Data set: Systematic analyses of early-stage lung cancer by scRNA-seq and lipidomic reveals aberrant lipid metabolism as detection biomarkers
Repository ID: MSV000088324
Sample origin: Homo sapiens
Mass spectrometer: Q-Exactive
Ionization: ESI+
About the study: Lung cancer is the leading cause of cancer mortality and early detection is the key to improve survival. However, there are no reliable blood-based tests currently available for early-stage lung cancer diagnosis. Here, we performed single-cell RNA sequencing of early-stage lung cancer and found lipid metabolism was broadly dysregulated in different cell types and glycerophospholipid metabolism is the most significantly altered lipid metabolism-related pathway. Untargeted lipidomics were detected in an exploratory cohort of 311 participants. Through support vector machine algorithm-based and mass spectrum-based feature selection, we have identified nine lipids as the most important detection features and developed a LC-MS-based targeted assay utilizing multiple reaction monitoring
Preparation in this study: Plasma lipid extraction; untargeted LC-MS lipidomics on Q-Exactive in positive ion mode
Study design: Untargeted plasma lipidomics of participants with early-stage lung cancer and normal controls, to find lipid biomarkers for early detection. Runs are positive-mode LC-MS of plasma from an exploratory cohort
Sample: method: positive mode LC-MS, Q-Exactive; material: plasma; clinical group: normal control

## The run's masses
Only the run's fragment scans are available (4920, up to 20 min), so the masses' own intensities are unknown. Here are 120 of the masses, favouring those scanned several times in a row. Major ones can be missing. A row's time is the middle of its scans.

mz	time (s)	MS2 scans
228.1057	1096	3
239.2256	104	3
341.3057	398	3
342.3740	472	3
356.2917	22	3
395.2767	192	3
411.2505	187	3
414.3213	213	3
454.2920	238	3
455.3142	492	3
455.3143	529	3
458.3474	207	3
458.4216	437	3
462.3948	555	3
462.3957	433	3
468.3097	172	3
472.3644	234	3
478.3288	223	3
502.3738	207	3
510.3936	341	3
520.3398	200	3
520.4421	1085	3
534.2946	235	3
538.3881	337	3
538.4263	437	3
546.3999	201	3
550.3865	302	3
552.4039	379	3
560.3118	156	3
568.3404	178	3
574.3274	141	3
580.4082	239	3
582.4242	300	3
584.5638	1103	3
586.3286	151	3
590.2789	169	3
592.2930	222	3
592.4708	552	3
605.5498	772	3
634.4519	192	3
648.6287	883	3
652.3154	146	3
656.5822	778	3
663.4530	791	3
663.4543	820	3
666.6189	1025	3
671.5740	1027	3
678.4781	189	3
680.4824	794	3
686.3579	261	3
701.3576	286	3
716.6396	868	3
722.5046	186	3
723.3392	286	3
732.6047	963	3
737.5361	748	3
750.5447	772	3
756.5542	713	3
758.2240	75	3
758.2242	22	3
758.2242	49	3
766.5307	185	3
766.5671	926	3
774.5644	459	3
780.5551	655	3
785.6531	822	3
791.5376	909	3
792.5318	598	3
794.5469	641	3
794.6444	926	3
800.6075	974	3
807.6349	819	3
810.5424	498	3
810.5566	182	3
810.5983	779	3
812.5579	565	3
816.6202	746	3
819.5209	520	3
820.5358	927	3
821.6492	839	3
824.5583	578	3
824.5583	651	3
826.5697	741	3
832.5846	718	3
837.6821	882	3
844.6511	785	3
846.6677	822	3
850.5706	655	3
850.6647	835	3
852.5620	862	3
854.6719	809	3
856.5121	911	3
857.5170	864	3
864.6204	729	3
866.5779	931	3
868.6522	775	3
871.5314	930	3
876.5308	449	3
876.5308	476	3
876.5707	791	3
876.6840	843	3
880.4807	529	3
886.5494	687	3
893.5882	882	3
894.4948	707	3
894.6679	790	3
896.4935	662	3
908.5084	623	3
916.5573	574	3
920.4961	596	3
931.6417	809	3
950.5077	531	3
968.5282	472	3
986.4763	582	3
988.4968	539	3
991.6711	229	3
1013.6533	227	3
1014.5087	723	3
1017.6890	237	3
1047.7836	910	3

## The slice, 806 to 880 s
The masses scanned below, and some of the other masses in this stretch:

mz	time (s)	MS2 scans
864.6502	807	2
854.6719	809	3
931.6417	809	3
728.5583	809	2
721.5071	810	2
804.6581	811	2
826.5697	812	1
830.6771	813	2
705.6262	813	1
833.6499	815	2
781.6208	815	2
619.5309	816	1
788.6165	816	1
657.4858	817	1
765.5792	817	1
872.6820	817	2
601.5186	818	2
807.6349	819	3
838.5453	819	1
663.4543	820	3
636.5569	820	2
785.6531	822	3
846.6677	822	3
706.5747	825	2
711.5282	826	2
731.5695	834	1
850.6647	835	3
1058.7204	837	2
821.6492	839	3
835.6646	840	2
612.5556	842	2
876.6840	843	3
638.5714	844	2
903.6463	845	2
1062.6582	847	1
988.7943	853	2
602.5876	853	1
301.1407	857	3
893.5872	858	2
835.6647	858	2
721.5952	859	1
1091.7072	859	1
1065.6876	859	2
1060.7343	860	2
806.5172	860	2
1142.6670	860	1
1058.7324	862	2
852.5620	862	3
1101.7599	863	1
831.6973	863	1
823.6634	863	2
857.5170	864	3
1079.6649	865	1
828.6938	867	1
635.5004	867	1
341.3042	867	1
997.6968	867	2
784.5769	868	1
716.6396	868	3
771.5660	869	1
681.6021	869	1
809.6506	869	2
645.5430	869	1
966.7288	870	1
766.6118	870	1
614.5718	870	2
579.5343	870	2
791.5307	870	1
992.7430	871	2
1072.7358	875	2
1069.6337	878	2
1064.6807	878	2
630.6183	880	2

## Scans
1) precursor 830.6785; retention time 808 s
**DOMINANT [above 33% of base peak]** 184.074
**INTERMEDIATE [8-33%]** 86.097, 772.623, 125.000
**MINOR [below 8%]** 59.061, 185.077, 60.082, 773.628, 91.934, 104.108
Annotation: A weak lead: SM 42:2;O3, C47H93N2O7P, [M+H]+. The selected precursor is its M+1 isotope peak. Estimated probability 0.62.

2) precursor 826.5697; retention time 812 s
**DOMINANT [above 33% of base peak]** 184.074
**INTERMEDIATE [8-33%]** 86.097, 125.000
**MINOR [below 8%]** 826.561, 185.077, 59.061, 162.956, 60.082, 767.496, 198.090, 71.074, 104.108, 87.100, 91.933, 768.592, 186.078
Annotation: Ion formula probably C47H82NNaO7P+. This ion alone may not settle the call. Estimated probability 0.78.
Peak formulas, by exact mass:
  86.097: C5H12N+

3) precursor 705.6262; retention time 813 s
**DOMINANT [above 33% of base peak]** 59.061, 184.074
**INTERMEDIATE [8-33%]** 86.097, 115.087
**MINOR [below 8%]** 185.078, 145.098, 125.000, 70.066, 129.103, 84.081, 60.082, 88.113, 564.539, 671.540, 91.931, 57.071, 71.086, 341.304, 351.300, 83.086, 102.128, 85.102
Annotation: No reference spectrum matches. No confident formula. Fragments with one fitting formula: 115.087 C5H11N2O+, 86.097 C5H12N+, 59.061 C2H7N2+.

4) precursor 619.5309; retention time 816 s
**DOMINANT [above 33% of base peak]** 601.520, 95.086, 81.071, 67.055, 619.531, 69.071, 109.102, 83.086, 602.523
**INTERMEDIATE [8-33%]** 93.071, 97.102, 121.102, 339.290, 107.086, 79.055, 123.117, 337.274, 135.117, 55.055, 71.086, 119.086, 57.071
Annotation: Likely formula C39H70O5 ([M+H]+, ion C39H71O5+). Estimated probability 0.82.
Peak formulas, by exact mass:
  55.055: C4H7+
  57.071: C4H9+
  67.055: C5H7+
  69.071: C5H9+
  71.086: C5H11+
  79.055: C6H7+
  81.071: C6H9+
  83.086: C6H11+
  93.071: C7H9+
  95.086: C7H11+
  97.102: C7H13+
  107.086: C8H11+
  109.102: C8H13+
  119.086: C9H11+
  121.102: C9H13+
  123.117: C9H15+
  135.117: C10H15+
  337.274: C21H37O3+
  339.290: C21H39O3+
  601.520: C39H69O4+ (loss of H2O)
  619.531: C39H71O5+ precursor

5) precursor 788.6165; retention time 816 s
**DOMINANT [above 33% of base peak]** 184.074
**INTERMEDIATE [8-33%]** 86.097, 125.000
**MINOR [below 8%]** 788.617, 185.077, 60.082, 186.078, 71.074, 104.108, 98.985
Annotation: PC 36:1, C44H86NO8P, [M+H]+; phosphatidylcholine by its class-specific fragments.
Peak formulas, by exact mass:
  86.097: C5H12N+
  125.000: C2H6O4P+
  788.617: C44H87NO8P+ precursor

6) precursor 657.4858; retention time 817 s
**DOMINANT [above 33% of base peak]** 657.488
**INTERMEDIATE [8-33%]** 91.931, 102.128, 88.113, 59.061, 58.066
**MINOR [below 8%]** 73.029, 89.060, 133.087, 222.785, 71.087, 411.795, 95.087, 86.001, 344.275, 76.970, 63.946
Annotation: Elutes with scan 4, and the two masses fit one molecule, C39H70O5, as [M+H]+ there and [M+K]+ here. That would make the ion C39H70KO5+.

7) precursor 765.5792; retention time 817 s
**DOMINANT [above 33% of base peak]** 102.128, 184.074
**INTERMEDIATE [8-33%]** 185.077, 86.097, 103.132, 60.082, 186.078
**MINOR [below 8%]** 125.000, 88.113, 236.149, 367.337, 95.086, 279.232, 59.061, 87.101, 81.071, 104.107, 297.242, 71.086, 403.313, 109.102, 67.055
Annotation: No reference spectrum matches. No confident formula. Fragments with one fitting formula: 102.128 C6H16N+, 88.113 C5H14N+, 86.097 C5H12N+, 60.082 C3H10N+.

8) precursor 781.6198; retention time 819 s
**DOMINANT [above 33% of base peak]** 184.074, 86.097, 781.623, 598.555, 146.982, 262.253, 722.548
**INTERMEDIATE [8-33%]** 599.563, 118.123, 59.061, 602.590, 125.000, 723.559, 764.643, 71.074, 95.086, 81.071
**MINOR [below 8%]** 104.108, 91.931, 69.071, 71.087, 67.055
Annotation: Ion formula probably C43H87N2NaO6P+. Estimated probability 0.75.
Peak formulas, by exact mass:
  59.061: C2H7N2+
  67.055: C5H7+
  69.071: C5H9+
  71.087: C5H11+
  81.071: C6H9+
  86.097: C5H12N+
  95.086: C7H11+
  104.108: C5H14NO+
  118.123: C6H16NO+
  722.548: C40H78NNaO6P+ (loss of C3H9N)
  781.623: C43H87N2NaO6P+ precursor

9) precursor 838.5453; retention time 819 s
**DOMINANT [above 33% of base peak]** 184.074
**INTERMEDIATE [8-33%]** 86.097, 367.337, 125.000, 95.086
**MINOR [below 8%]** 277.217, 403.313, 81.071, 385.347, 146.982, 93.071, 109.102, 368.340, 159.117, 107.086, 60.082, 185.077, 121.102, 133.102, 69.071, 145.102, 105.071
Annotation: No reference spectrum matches. No confident formula. Fragments with one fitting formula: 95.086 C7H11+, 86.097 C5H12N+, 81.071 C6H9+.

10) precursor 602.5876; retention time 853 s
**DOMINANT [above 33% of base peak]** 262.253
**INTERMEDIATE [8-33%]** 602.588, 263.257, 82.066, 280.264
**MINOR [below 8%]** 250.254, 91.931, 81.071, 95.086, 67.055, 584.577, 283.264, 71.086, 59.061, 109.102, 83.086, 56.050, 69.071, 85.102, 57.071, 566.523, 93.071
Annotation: A weak lead: Cer 40:2;O2, C40H77NO3, [M+H-H2O]+. Estimated probability 0.64.
Peak formulas, by exact mass:
  67.055: C5H7+
  81.071: C6H9+
  82.066: C5H8N+
  95.086: C7H11+
  250.254: C17H32N+
  262.253: C18H32N+
  280.264: C18H34NO+
  584.577: C40H74NO+ (loss of H2O)
  602.588: C40H76NO2+ precursor

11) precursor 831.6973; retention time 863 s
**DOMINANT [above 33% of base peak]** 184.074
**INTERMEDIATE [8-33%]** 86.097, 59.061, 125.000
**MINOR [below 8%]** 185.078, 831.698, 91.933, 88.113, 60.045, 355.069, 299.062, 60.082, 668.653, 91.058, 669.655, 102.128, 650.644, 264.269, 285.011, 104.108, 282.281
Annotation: Ion formula probably C47H96N2O7P+. This ion alone may not settle the call. Estimated probability 0.72.
Peak formulas, by exact mass:
  59.061: C2H7N2+
  86.097: C5H12N+
  831.698: C47H96N2O7P+ precursor

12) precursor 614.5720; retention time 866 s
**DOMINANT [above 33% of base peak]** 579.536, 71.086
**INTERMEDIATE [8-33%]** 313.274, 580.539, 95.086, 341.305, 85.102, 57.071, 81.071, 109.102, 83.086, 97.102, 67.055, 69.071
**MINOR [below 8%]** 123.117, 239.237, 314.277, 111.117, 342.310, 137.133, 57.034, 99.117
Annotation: diacylglycerol; DG 16:0_18:0; C37H72O5; [M+NH4]+.
Peak formulas, by exact mass:
  57.071: C4H9+
  67.055: C5H7+
  69.071: C5H9+
  71.086: C5H11+
  81.071: C6H9+
  83.086: C6H11+
  85.102: C6H13+
  95.086: C7H11+
  97.102: C7H13+
  109.102: C8H13+
  123.117: C9H15+
  239.237: C16H31O+
  313.274: C19H37O3+
  341.305: C21H41O3+
  579.536: C37H71O4+ (loss of H2O + NH3)

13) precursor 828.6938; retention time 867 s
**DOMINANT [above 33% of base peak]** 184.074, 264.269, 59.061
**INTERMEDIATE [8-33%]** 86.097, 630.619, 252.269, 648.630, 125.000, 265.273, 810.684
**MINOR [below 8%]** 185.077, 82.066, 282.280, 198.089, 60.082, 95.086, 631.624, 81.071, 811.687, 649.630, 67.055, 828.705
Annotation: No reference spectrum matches. No confident formula. Precursor loses C6H12O6 to 648.630. Fragments with one fitting formula: 86.097 C5H12N+, 82.066 C5H8N+, 59.061 C2H7N2+.

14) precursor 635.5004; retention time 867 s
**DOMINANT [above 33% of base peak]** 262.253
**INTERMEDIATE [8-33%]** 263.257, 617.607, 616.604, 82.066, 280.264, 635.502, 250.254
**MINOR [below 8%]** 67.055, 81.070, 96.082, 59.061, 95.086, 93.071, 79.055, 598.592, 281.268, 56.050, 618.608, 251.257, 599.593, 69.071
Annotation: Appears at about the same time as scan 12, and the two masses fit one molecule, C37H72O5, as [M+NH4]+ there and [M+K]+ here. That would make the ion C37H72KO5+.

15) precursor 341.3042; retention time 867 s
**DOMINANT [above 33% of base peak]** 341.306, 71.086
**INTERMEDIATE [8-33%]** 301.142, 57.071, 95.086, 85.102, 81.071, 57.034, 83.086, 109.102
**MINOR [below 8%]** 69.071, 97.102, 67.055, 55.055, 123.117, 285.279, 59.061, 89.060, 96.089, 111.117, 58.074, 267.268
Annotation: Ion formula probably C21H41O3+. Estimated probability 0.79.
Peak formulas, by exact mass:
  55.055: C4H7+
  57.034: C3H5O+
  57.071: C4H9+
  67.055: C5H7+
  69.071: C5H9+
  71.086: C5H11+
  81.071: C6H9+
  83.086: C6H11+
  85.102: C6H13+
  95.086: C7H11+
  97.102: C7H13+
  109.102: C8H13+
  111.117: C8H15+
  123.117: C9H15+
  285.279: C18H37O2+ (loss of C3H4O)
  341.306: C21H41O3+ precursor

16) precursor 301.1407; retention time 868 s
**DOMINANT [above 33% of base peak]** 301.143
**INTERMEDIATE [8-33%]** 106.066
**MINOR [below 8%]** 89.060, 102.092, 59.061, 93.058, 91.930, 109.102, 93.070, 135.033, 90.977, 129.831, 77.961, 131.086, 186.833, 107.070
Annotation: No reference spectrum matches. No confident formula. Fragments with one fitting formula: 131.086 C10H11+, 109.102 C8H13+, 106.066 C7H8N+, 89.060 C4H9O2+, 59.061 C2H7N2+. Possible markers: 89.060 (polyethylene glycol unit).

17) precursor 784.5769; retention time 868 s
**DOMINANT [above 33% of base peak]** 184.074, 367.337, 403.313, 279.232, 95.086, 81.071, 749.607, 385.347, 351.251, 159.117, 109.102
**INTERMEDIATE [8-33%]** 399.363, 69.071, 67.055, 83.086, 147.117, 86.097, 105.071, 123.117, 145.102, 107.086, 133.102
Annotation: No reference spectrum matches. No confident formula. Fragments with one fitting formula: 105.071 C8H9+, 95.086 C7H11+, 86.097 C5H12N+, 83.086 C6H11+, 81.071 C6H9+, 69.071 C5H9+, 67.055 C5H7+.

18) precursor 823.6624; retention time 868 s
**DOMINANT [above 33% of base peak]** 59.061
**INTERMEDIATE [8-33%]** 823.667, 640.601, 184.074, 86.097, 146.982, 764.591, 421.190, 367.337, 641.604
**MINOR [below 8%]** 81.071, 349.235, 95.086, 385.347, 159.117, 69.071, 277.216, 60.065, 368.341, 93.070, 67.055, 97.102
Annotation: Ion formula probably C46H93N2NaO6P+. Estimated probability 0.66.
Peak formulas, by exact mass:
  59.061: C2H7N2+
  81.071: C6H9+
  86.097: C5H12N+
  95.086: C7H11+
  764.591: C43H84NNaO6P+ (loss of C3H9N)
  823.667: C46H93N2NaO6P+ precursor

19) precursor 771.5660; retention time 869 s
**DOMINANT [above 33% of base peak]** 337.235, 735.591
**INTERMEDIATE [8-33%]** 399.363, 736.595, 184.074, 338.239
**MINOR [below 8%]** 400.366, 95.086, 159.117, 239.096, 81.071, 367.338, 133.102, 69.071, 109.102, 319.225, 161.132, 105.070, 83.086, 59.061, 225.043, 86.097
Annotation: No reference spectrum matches. No confident formula. Precursor loses HCl to 735.591. Fragments with one fitting formula: 95.086 C7H11+.

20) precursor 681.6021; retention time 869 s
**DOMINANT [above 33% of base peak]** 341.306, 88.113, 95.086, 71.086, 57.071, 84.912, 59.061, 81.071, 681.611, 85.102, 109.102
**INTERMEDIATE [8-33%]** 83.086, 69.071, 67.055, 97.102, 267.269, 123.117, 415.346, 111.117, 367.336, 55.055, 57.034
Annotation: Ion formula probably C42H81O6+. This scan alone may not settle the call. Estimated probability 0.73.
Peak formulas, by exact mass:
  55.055: C4H7+
  57.034: C3H5O+
  57.071: C4H9+
  67.055: C5H7+
  69.071: C5H9+
  71.086: C5H11+
  81.071: C6H9+
  83.086: C6H11+
  85.102: C6H13+
  95.086: C7H11+
  97.102: C7H13+
  109.102: C8H13+
  111.117: C8H15+
  123.117: C9H15+
  267.269: C18H35O+
  341.306: C21H41O3+
  367.336: C27H43+
  415.346: C24H47O5+
  681.611: C42H81O6+ precursor

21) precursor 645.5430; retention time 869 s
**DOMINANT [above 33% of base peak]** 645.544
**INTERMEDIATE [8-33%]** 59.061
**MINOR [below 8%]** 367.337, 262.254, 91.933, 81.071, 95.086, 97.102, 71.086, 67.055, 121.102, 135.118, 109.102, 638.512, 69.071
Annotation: Ion formula probably C39H74NaO5+.

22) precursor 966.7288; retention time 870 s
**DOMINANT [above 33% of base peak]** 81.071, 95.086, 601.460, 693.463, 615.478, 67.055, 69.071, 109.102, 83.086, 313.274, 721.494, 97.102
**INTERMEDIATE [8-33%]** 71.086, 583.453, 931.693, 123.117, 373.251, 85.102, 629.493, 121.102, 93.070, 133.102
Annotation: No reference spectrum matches. No confident formula. Precursor loses H2O + NH3 to 931.693. Fragments with one fitting formula: 109.102 C8H13+, 97.102 C7H13+, 95.086 C7H11+, 93.070 C7H9+, 85.102 C6H13+, 83.086 C6H11+, 81.071 C6H9+, 71.086 C5H11+, 69.071 C5H9+, 67.055 C5H7+.

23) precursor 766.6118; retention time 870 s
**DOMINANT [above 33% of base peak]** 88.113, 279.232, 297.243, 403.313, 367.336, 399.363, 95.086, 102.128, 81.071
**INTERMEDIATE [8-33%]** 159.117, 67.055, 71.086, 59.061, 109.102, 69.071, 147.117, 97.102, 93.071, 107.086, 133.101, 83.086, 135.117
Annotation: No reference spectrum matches. No confident formula. Fragments with one fitting formula: 107.086 C8H11+, 102.128 C6H16N+, 97.102 C7H13+, 95.086 C7H11+, 93.071 C7H9+, 88.113 C5H14N+, 83.086 C6H11+, 81.071 C6H9+, 71.086 C5H11+, 69.071 C5H9+, 67.055 C5H7+, 59.061 C2H7N2+.

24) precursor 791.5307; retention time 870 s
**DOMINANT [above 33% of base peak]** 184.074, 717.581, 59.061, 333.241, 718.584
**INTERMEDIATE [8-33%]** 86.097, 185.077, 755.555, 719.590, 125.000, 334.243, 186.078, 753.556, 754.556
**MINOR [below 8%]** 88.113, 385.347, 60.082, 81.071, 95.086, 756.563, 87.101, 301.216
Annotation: Ion formula probably C41H77NO11P+. The selected precursor is its M+1 isotope peak.

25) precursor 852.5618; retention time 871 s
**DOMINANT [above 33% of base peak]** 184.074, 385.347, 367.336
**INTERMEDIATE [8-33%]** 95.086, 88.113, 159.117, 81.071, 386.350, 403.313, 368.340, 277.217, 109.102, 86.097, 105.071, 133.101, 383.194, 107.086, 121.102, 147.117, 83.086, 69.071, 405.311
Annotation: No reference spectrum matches. No confident formula. Fragments with one fitting formula: 107.086 C8H11+, 105.071 C8H9+, 95.086 C7H11+, 88.113 C5H14N+, 86.097 C5H12N+, 83.086 C6H11+, 81.071 C6H9+, 69.071 C5H9+.

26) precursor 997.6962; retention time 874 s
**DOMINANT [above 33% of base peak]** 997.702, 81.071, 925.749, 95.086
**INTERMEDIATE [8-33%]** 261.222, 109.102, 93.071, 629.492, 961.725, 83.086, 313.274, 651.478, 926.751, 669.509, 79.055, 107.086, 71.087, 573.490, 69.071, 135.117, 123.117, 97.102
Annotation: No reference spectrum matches. No confident formula. Precursor loses HCl to 961.725. Fragments with one fitting formula: 97.102 C7H13+, 95.086 C7H11+, 93.071 C7H9+, 83.086 C6H11+, 81.071 C6H9+, 79.055 C6H7+, 71.087 C5H11+, 69.071 C5H9+.

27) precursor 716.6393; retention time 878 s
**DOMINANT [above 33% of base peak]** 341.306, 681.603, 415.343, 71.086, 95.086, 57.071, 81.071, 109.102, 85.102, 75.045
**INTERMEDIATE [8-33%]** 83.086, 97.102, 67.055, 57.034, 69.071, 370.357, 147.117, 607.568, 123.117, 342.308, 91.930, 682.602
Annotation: Likely formula C42H82O7 ([M+NH4]+, ion C42H86NO7+). Estimated probability 0.99.
Peak formulas, by exact mass:
  57.034: C3H5O+
  57.071: C4H9+
  67.055: C5H7+
  69.071: C5H9+
  71.086: C5H11+
  75.045: C3H7O2+
  81.071: C6H9+
  83.086: C6H11+
  85.102: C6H13+
  95.086: C7H11+
  97.102: C7H13+
  109.102: C8H13+
  123.117: C9H15+
  147.117: C11H15+
  341.306: C21H41O3+
  415.343: C24H47O5+
  607.568: C39H75O4+
  681.603: C42H81O6+ (loss of H2O + NH3)
  682.602: C41H80NO6+
Ranked candidates for C42H82O7 [M+NH4]+:
  CCCCCCCCCCCCCCCCCC(=O)OCC(O)COCC(O)COC(=O)CCCCCCCCCCCCCCCCC (9%)
  CCCCCCCCCCCCCCCCCC(=O)OCC(COCC(O)CO)OC(=O)CCCCCCCCCCCCCCCCC (7%)
  CCCCCCCCCCCCCCCCCC(=O)OCC(O)COCC(CO)OC(=O)CCCCCCCCCCCCCCCCC (5%)
  CCCCCCCCCCCCCCCCCC(=O)OC(CO)COCC(CO)OC(=O)CCCCCCCCCCCCCCCCC (3%)
  none of these (76%)

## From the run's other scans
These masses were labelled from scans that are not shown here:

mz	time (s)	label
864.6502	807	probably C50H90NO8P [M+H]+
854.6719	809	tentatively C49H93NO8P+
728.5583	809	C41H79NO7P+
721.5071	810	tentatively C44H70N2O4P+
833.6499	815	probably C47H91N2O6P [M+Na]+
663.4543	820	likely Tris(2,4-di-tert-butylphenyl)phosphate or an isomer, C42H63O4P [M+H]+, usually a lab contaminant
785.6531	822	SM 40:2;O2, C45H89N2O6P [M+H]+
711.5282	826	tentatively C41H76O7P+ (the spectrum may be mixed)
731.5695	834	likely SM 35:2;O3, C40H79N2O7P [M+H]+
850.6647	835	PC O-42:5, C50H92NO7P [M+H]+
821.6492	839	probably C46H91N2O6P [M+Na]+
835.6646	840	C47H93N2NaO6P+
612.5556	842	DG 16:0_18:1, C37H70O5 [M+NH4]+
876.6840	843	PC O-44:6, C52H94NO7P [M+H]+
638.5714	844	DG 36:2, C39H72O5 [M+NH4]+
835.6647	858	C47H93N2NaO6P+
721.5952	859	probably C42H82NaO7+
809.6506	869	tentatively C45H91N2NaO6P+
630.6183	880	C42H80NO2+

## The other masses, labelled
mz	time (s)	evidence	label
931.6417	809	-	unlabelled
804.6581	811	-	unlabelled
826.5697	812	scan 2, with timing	tentatively C47H82NNaO7P+, though it may just be [M+K]+ of the molecule that gives 788.6165 (PC 36:1)
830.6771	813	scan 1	perhaps an isotope peak of C47H94N2O7P+
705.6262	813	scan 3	unlabelled
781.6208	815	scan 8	tentatively C43H87N2NaO6P+
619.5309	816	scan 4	probably C39H70O5 [M+H]+
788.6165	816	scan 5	PC 36:1, C44H86NO8P [M+H]+
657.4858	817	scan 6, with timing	probably [M+K]+ of the molecule that gives 619.5309 (C39H70O5)
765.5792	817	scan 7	unlabelled
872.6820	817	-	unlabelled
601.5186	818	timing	probably [M+H-H2O]+ of the molecule that gives 619.5309 (C39H70O5)
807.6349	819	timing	probably [M+Na]+ of the molecule that gives 785.6531 (SM 40:2;O2)
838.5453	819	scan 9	unlabelled
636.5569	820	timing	probably [M+NH4]+ of the molecule that gives 619.5309 (C39H70O5)
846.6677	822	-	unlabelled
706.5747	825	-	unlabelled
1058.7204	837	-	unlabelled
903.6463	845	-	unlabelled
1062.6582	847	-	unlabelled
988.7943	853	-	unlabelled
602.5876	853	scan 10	tentatively Cer 40:2;O2, C40H77NO3 [M+H-H2O]+
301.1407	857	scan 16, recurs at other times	unlabelled (perhaps background, or a peak's tail)
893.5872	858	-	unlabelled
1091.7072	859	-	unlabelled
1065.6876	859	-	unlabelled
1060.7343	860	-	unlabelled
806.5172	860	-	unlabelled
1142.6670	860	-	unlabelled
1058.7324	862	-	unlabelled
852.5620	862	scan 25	unlabelled
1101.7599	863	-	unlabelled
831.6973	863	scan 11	tentatively C47H96N2O7P+
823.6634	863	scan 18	tentatively C46H93N2NaO6P+
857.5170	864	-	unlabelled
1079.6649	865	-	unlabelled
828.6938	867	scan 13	unlabelled
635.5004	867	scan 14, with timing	probably [M+K]+ of the molecule that gives 614.5718 (DG 16:0_18:0)
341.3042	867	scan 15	tentatively C21H41O3+
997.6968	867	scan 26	unlabelled
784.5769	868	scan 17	unlabelled
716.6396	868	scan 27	probably C42H82O7 [M+NH4]+
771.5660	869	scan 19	unlabelled
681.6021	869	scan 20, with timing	probably [M+H-H2O]+ of the molecule that gives 716.6396 (C42H82O7)
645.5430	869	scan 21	tentatively C39H74NaO5+
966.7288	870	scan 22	unlabelled
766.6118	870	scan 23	unlabelled
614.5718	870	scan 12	DG 16:0_18:0, C37H72O5 [M+NH4]+
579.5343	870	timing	probably [M+H-H2O]+ of the molecule that gives 614.5718 (DG 16:0_18:0)
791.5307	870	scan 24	perhaps an isotope peak of C41H77NO11P+
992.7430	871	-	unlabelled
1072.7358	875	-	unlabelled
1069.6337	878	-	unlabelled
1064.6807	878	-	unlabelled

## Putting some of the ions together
- At 816 s, 4 masses probably come from one molecule, C39H70O5: 619.5309 [M+H]+, 636.5569 [M+NH4]+, 657.4858 [M+K]+ and 601.5186 [M+H-H2O]+.
- At 822 s, 2 masses probably come from one molecule, SM 40:2;O2 (C45H89N2O6P): 785.6531 [M+H]+ and 807.6349 [M+Na]+.
- At 868 s, 2 masses probably come from one molecule, C42H82O7: 716.6396 [M+NH4]+ and 681.6021 [M+H-H2O]+.
- At 870 s, 3 masses probably come from one molecule, DG 16:0_18:0 (C37H72O5): 614.5718 [M+NH4]+, 635.5004 [M+K]+ and 579.5343 [M+H-H2O]+.